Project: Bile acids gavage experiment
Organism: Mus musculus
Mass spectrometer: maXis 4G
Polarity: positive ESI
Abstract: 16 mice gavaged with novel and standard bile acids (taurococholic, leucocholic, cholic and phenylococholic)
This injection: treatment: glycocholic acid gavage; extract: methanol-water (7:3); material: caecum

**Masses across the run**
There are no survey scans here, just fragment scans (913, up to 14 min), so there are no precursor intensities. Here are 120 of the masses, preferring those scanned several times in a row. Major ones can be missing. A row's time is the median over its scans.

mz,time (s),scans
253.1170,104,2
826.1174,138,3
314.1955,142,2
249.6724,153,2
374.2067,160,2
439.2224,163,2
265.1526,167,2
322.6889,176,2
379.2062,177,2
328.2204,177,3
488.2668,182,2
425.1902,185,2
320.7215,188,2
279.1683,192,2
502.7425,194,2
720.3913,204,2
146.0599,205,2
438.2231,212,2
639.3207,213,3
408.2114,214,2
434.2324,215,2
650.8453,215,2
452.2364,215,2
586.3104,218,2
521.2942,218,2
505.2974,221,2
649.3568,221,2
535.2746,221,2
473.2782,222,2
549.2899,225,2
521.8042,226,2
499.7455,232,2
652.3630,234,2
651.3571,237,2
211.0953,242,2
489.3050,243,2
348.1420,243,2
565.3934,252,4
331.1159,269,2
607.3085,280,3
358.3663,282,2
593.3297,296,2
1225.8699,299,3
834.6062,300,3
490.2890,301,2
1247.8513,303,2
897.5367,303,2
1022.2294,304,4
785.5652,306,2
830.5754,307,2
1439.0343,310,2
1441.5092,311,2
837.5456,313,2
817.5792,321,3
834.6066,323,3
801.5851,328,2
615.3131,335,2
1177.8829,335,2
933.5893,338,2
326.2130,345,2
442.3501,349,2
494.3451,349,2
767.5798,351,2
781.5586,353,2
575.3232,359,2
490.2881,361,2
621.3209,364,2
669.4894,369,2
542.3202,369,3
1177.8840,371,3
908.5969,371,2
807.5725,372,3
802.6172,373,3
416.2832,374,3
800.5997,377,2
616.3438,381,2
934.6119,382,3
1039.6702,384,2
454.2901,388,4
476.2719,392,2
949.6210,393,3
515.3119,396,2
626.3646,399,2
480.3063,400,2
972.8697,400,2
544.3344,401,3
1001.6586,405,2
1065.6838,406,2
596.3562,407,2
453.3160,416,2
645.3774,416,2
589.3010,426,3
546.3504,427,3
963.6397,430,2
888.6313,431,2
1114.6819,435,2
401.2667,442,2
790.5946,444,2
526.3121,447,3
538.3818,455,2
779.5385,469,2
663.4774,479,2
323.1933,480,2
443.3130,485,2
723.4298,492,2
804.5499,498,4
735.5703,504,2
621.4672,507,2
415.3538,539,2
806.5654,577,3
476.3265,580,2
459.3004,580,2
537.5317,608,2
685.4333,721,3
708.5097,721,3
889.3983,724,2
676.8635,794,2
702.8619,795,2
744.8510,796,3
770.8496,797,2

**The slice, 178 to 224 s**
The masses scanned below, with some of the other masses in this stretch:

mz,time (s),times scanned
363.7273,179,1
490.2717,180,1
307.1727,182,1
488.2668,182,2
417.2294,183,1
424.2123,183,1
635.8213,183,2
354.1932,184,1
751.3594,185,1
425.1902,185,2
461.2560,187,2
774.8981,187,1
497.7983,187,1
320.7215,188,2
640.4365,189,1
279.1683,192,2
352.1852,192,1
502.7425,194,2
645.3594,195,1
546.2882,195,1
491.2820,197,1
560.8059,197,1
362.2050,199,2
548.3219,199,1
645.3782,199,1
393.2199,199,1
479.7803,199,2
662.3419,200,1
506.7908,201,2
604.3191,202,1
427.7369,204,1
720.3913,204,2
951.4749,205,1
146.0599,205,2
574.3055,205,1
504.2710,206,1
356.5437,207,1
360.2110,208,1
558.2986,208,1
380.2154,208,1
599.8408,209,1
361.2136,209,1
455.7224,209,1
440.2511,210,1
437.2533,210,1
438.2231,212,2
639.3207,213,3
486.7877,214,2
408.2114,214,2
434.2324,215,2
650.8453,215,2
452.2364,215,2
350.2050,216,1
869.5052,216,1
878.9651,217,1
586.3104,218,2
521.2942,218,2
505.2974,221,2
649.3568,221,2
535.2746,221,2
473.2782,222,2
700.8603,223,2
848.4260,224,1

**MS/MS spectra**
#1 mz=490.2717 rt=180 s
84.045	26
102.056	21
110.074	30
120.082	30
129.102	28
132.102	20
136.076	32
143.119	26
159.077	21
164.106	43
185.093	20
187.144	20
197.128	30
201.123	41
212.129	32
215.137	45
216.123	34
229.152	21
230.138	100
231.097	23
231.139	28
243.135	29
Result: Fragments with one fitting formula: 143.119 C7H15N2O+, 136.076 C8H10NO+, 102.056 C4H8NO2+, 84.045 C4H6NO+. Commonly read as 136.076 (tyrosine immonium), 84.045 (glutamate or glutamine fragment), though other structures fit.

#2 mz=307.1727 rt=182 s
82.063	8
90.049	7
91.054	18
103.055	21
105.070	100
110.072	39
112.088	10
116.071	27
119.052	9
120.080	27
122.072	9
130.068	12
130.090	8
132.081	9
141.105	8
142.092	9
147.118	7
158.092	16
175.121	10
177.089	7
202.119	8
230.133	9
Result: Fragments with one fitting formula: 158.092 C6H12N3O2+, 147.118 C11H15+, 120.080 C8H10N+, 116.071 C5H10NO2+, 105.070 C8H9+, 103.055 C8H7+, 91.054 C7H7+. Commonly read as 120.080 (phenylalanine immonium), 91.054 (benzyl or tropylium), though other structures fit.

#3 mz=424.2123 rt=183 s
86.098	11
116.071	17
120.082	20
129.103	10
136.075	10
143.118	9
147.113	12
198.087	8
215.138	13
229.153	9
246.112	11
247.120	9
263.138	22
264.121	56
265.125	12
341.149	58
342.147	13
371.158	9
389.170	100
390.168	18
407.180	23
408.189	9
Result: Fragments with one fitting formula: 143.118 C7H15N2O+, 129.103 C6H13N2O+, 116.071 C5H10NO2+.

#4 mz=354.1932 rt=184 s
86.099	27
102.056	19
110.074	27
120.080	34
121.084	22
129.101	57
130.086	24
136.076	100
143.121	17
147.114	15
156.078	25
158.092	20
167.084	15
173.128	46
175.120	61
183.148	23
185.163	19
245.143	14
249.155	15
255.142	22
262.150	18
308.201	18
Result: Fragments with one fitting formula: 136.076 C8H10NO+, 102.056 C4H8NO2+. Commonly read as 136.076 (tyrosine immonium), though other structures fit.

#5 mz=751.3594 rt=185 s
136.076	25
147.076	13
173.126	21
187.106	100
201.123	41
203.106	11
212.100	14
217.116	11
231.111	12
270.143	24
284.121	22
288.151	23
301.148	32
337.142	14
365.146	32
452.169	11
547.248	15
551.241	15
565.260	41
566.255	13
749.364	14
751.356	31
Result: Fragments with one fitting formula: 147.076 C5H11N2O3+, 136.076 C8H10NO+. Commonly read as 136.076 (tyrosine immonium), though other structures fit.

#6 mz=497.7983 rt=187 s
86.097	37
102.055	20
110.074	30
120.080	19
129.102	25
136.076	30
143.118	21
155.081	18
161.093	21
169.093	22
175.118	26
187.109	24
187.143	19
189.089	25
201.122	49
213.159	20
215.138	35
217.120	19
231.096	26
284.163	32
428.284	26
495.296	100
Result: Fragments with one fitting formula: 136.076 C8H10NO+, 120.080 C8H10N+, 102.055 C4H8NO2+, 86.097 C5H12N+. Commonly read as 136.076 (tyrosine immonium), 120.080 (phenylalanine immonium), 86.097 (leucine or isoleucine immonium), though other structures fit.

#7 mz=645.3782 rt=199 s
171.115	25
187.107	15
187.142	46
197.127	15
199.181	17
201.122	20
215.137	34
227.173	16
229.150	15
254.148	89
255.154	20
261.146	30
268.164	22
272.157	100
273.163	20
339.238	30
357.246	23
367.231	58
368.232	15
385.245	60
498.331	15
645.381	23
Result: Likely formula C29H52N6O10 ([M+H]+, ion C29H53N6O10+).
Assigned peaks: 187.107 C8H15N2O3+; 199.181 C11H23N2O+; 272.157 C7H22N5O6+; 357.246 C12H33N6O6+; 498.331 C24H44N5O6+; 645.381 C29H53N6O10+ (precursor)

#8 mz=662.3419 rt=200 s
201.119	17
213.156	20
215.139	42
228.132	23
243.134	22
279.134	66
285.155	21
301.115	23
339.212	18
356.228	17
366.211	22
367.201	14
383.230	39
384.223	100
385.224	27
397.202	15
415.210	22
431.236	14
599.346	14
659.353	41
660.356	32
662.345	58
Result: Not annotated.

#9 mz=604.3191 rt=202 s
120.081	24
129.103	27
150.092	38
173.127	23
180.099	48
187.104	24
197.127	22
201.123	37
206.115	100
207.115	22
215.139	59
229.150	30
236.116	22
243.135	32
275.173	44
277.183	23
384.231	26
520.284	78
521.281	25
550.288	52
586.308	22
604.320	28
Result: Formula only (level 4): C33H39F2N7O2, [M+H]+.
Assigned peaks: 129.103 C6H13N2O+; 187.104 C9H13F2N2+; 207.115 C6H13F2N6+; 229.150 C12H19F2N2+; 236.116 C10H14N5O2+; 243.135 C12H15N6+; 275.173 C14H21N5O+•; 586.308 C33H38F2N7O+; 604.320 C33H40F2N7O2+ (precursor)

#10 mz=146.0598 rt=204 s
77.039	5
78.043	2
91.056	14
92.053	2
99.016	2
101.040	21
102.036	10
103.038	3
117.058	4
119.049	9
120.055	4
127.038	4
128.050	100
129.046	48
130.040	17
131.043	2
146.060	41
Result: Composition C9H8NO+; not identified further. Class: Isoquinolines and derivatives.
Assigned peaks: 77.039 C6H5+; 101.040 C8H5+; 119.049 C8H7O+; 128.050 C9H6N+; 130.040 C9H6O+•; 146.060 C9H8NO+ (precursor)

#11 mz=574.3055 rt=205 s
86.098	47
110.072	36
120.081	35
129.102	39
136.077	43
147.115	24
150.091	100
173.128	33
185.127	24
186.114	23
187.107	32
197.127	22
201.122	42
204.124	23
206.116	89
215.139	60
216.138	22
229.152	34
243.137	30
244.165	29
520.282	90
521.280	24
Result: Fragments with one fitting formula: 120.081 C8H10N+. Commonly read as 120.081 (phenylalanine immonium), though other structures fit.

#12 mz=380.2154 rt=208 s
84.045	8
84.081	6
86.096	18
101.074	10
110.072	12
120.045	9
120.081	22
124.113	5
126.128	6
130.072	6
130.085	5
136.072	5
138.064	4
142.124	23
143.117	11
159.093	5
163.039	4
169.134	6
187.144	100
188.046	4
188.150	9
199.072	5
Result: [M+H]+ of C19H29N3O5; a weak lead is Thr-Ile-Phe, CCC(C)C(NC(=O)C(N)C(C)O)C(=O)NC(Cc1ccccc1)C(=O)O or something close to it. Class: Polypeptides.
Assigned peaks: 84.045 C4H6NO+; 84.081 C5H10N+; 86.096 C5H12N+; 110.072 C5H8N3+; 120.045 C7H6NO+; 120.081 C8H10N+; 124.113 C8H14N+; 126.128 C8H16N+; 136.072 C3H10N3O3+; 143.117 C7H15N2O+; 163.039 C9H7O3+; 169.134 C9H17N2O+; 187.144 C9H19N2O2+; 188.046 C9H6N3O2+; 199.072 C8H11N2O4+
Chance of each structure for C19H29N3O5 [M+H]+: 0.08 Thr-Ile-Phe, CCC(C)C(NC(=O)C(N)C(C)O)C(=O)NC(Cc1ccccc1)C(=O)O; 0.05 Ile-Thr-Phe, CCC(C)C(N)C(=O)NC(C(=O)NC(Cc1ccccc1)C(=O)O)C(C)O; 0.04 Leu-Thr-Phe, CC(C)CC(N)C(=O)NC(C(=O)NC(Cc1ccccc1)C(=O)O)C(C)O; 0.04 Thr-Leu-Phe, CC(C)CC(NC(=O)C(N)C(C)O)C(=O)NC(Cc1ccccc1)C(=O)O; 0.79 not listed

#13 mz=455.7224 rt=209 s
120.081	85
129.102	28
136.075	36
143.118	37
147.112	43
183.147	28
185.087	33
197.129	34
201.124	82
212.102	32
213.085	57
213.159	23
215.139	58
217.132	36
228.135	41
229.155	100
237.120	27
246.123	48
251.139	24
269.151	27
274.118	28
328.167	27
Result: Fragments with one fitting formula: 147.112 C6H15N2O2+, 120.081 C8H10N+. Commonly read as 120.081 (phenylalanine immonium), though other structures fit.

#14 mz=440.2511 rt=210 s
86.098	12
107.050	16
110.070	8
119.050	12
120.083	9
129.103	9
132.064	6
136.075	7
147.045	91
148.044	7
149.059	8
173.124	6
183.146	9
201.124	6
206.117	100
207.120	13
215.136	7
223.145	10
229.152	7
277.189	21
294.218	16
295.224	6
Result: Likely formula C25H33N3O4 ([M+H]+, ion C25H34N3O4+). Class: Cinnamic acids and derivatives.
Assigned peaks: 110.070 C5H8N3+; 119.050 C8H7O+; 129.103 C6H13N2O+; 136.075 C8H10NO+; 147.045 C9H7O2+; 149.059 C9H9O2+; 201.124 C9H17N2O3+; 206.117 C12H16NO2+; 223.145 C12H19N2O2+; 294.218 C16H28N3O2+
Chance of each structure for C25H33N3O4 [M+H]+: 0.13 NCCCCN(CCCNC(=O)CCc1ccc(O)cc1)C(=O)C=Cc1ccc(O)cc1 (in silico); 0.09 O=C(C=Cc1ccc(O)cc1)NCCCCNCCCNC(=O)CCc1ccc(O)cc1 (in silico); 0.78 not listed

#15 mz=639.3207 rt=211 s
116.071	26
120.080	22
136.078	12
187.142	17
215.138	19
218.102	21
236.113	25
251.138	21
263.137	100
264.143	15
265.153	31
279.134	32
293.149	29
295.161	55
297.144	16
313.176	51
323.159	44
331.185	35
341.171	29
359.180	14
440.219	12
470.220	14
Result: Ion formula probably C30H47N4O11+.
Assigned peaks: 116.071 C5H10NO2+; 120.080 C8H10N+; 215.138 C10H19N2O3+; 218.102 C9H16NO5+; 236.113 C9H18NO6+; 251.138 C13H19N2O3+; 265.153 C14H21N2O3+; 279.134 C14H19N2O4+; 293.149 C15H21N2O4+; 295.161 C10H23N4O6+; 297.144 C14H21N2O5+; 313.176 C15H25N2O5+; 323.159 C16H23N2O5+; 331.185 C15H27N2O6+; 341.171 C16H25N2O6+; 440.219 C26H32O6+•
Chance of each structure for C30H46N4O11 [M+H]+: 0.14 CC(C)CC(NC(=O)C(NCC(=O)C(O)C(O)C(O)CO)C(C)O)C(=O)NC(Cc1ccccc1)C(=O)N1CCCC1C(=O)O (in silico); 0.86 not listed

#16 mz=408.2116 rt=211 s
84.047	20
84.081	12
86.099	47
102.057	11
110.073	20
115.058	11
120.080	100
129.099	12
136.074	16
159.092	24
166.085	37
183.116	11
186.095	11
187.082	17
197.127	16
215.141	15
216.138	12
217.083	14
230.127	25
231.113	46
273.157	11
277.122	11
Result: Likely formula C20H29N3O6 ([M+H]+, ion C20H30N3O6+).
Assigned peaks: 84.081 C5H10N+; 120.080 C8H10N+; 159.092 C10H11N2+; 183.116 C14H15+; 197.127 C10H17N2O2+; 215.141 C10H19N2O3+; 216.138 C14H18NO+; 217.083 C8H13N2O5+; 231.113 C13H15N2O2+; 277.122 C19H17O2+
Chance of each structure for C20H29N3O6 [M+H]+: 0.08 Glu-Ile-Phe, CCC(C)C(NC(=O)C(N)CCC(=O)O)C(=O)NC(Cc1ccccc1)C(=O)O; 0.07 Glu-Leu-Phe, CC(C)CC(NC(=O)C(N)CCC(=O)O)C(=O)NC(Cc1ccccc1)C(=O)O; 0.05 Glu-Phe-Ile, CCC(C)C(NC(=O)C(Cc1ccccc1)NC(=O)C(N)CCC(=O)O)C(=O)O; 0.04 Glu-Phe-Leu, CC(C)CC(NC(=O)C(Cc1ccccc1)NC(=O)C(N)CCC(=O)O)C(=O)O; 0.76 not listed

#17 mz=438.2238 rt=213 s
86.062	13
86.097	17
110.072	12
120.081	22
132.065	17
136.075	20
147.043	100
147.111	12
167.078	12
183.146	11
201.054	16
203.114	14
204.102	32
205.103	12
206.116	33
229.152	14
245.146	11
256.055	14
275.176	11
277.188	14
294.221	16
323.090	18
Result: Fragments with one fitting formula: 132.065 C5H10NO3+, 120.081 C8H10N+, 86.097 C5H12N+. Commonly read as 120.081 (phenylalanine immonium), 86.097 (leucine or isoleucine immonium), though other structures fit.

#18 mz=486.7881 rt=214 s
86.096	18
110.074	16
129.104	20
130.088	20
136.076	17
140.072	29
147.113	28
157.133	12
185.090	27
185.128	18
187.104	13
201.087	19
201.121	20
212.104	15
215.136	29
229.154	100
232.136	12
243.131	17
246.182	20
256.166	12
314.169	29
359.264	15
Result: Fragments with one fitting formula: 140.072 C7H10NO2+, 136.076 C8H10NO+, 86.096 C5H12N+. Commonly read as 136.076 (tyrosine immonium), 86.096 (leucine or isoleucine immonium), though other structures fit.

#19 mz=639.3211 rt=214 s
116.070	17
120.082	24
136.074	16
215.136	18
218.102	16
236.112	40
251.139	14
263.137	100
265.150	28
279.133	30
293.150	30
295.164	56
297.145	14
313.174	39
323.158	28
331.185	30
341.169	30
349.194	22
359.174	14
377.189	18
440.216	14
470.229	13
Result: Ion formula probably C30H47N4O11+.
Assigned peaks: 116.070 C5H10NO2+; 218.102 C9H16NO5+; 236.112 C9H18NO6+; 251.139 C13H19N2O3+; 263.137 C14H19N2O3+; 265.150 C9H21N4O5+; 279.133 C14H19N2O4+; 293.150 C15H21N2O4+; 295.164 C15H23N2O4+; 297.145 C14H21N2O5+; 313.174 C15H25N2O5+; 331.185 C15H27N2O6+; 341.169 C16H25N2O6+; 349.194 C27H25+; 359.174 C20H25NO5+•; 377.189 C11H29N4O10+; 440.216 C21H32N2O8+•; 470.229 C27H34O7+•
Chance of each structure for C30H46N4O11 [M+H]+: 0.14 CC(C)CC(NC(=O)C(NCC(=O)C(O)C(O)C(O)CO)C(C)O)C(=O)NC(Cc1ccccc1)C(=O)N1CCCC1C(=O)O (in silico); 0.86 not listed

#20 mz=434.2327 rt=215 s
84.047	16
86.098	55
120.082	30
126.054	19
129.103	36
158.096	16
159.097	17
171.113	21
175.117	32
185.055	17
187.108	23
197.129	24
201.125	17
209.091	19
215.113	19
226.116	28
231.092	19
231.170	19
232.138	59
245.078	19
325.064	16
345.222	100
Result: Fragments with one fitting formula: 158.096 C11H12N+, 129.103 C6H13N2O+, 120.082 C8H10N+. Commonly read as 120.082 (phenylalanine immonium), though other structures fit.

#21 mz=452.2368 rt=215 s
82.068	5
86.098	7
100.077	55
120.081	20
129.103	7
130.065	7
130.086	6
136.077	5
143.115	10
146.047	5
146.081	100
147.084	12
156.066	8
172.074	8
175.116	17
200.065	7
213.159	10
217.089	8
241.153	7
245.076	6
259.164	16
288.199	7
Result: Ion formula probably C22H34N3O7+. This scan alone may not settle the call.
Assigned peaks: 120.081 C8H10N+; 129.103 C6H13N2O+; 130.065 C9H8N+; 130.086 C6H12NO2+; 146.081 C6H12NO3+; 156.066 C7H10NO3+; 213.159 C11H21N2O2+; 245.076 C9H13N2O6+; 259.164 C12H23N2O4+

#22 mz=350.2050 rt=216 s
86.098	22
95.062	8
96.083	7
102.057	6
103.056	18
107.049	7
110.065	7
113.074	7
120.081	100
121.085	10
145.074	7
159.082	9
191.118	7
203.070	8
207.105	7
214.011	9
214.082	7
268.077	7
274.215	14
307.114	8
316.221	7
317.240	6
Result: Likely formula C18H27N3O4 ([M+H]+, ion C18H28N3O4+).
Assigned peaks: 107.049 C7H7O+; 120.081 C8H10N+; 191.118 C11H15N2O+; 203.070 C12H11O3+; 214.082 C8H12N3O4+
Chance of each structure for C18H27N3O4 [M+H]+: 0.39 Phe-Ala-Ile, CCC(C)C(NC(=O)C(C)NC(=O)C(N)Cc1ccccc1)C(=O)O; 0.09 Phe-Leu-Ala, CC(C)CC(NC(=O)C(N)Cc1ccccc1)C(=O)NC(C)C(=O)O; 0.06 Phe-Ile-Ala, CCC(C)C(NC(=O)C(N)Cc1ccccc1)C(=O)NC(C)C(=O)O; 0.06 Phe-Ala-Leu, CC(C)CC(NC(=O)C(C)NC(=O)C(N)Cc1ccccc1)C(=O)O; 0.05 Leu-Phe-Ala, CC(C)CC(N)C(=O)NC(Cc1ccccc1)C(=O)NC(C)C(=O)O; 0.35 not listed

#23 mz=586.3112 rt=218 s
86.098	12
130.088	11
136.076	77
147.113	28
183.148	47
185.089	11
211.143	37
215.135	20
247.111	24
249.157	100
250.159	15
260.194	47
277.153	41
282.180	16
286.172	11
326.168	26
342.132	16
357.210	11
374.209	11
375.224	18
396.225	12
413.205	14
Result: Not annotated.

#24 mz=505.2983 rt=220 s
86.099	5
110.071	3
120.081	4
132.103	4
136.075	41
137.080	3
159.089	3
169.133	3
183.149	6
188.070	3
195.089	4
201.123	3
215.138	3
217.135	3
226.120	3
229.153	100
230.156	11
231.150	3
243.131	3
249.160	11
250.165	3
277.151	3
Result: [M+H]+ of C26H40N4O6; a weak lead is CCC(C)C(NC(=O)C1CCCN1C(=O)C(NC(=O)C(N)Cc1ccc(O)cc1)C(C)CC)C(=O)O or something close to it.
Assigned peaks: 120.081 C8H10N+; 136.075 C8H10NO+; 183.149 C10H19N2O+; 229.153 C11H21N2O3+; 249.160 C14H21N2O2+
Chance of each structure for C26H40N4O6 [M+H]+: 0.38 CCC(C)C(NC(=O)C1CCCN1C(=O)C(NC(=O)C(N)Cc1ccc(O)cc1)C(C)CC)C(=O)O; 0.03 CCC(C)C(NC(=O)C1CCCN1C(=O)C(CC(C)C)NC(=O)C(N)Cc1ccc(O)cc1)C(=O)O (in silico); 0.03 CCC(C)C(NC(=O)C(N)Cc1ccc(O)cc1)C(=O)N1CCCC1C(=O)NC(CC(C)C)C(=O)O (in silico); 0.56 not listed

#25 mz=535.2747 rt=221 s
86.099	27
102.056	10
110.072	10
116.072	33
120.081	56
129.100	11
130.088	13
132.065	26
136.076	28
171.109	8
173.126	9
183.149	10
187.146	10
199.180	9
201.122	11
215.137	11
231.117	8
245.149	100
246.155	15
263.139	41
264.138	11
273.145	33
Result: Ion formula probably C26H39N4O8+.
Assigned peaks: 110.072 C5H8N3+; 120.081 C8H10N+; 132.065 C5H10NO3+; 136.076 C8H10NO+; 183.149 C10H19N2O+; 199.180 C11H23N2O+; 231.117 C18H15+; 245.149 C11H21N2O4+; 263.139 C14H19N2O3+; 264.138 C18H18NO+; 273.145 C12H21N2O5+

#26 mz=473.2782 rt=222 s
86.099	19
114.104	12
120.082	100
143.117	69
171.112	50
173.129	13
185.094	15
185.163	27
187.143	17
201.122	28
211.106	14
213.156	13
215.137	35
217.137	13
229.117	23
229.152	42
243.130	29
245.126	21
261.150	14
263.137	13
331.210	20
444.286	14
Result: Unknown.

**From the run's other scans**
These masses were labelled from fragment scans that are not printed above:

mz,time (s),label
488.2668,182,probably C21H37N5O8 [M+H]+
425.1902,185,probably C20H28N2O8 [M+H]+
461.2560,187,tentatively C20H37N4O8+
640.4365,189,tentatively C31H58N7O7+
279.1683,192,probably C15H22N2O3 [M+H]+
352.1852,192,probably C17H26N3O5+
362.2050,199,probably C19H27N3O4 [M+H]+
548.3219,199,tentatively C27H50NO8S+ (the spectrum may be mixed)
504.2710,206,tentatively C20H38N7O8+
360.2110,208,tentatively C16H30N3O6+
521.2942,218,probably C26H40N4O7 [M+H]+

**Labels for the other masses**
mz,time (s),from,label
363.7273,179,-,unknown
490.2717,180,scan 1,unknown
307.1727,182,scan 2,unknown
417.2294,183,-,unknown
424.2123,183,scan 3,unknown
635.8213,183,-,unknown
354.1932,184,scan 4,unknown
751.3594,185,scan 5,unknown
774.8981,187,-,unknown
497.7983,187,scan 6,unknown
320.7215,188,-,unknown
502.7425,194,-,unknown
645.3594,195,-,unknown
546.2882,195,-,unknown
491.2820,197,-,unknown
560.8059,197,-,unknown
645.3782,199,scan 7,probably C29H52N6O10 [M+H]+
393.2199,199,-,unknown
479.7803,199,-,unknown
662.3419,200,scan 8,unknown
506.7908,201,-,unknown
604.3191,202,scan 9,probably C33H39F2N7O2 [M+H]+
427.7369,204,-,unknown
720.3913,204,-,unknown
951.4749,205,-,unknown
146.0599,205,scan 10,C9H8NO+
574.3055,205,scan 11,unknown
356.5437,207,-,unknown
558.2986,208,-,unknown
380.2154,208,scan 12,"tentatively Thr-Ile-Phe or an isomer, C19H29N3O5 [M+H]+"
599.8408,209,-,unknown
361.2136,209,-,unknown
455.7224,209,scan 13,unknown
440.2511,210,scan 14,probably C25H33N3O4 [M+H]+
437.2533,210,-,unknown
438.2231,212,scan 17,unknown
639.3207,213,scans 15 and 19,tentatively C30H47N4O11+
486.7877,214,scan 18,unknown
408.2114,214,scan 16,probably C20H29N3O6 [M+H]+
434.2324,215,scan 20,unknown
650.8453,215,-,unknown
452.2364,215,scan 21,tentatively C22H34N3O7+
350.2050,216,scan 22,probably C18H27N3O4 [M+H]+
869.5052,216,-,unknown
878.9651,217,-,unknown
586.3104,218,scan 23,unknown
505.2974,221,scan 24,"tentatively CCC(C)C(NC(=O)C1CCCN1C(=O)C(NC(=O)C(N)Cc1ccc(O)cc1)C(C)CC)C(=O)O or an isomer, C26H40N4O6 [M+H]+"
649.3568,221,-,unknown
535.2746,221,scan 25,tentatively C26H39N4O8+
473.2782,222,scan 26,unknown
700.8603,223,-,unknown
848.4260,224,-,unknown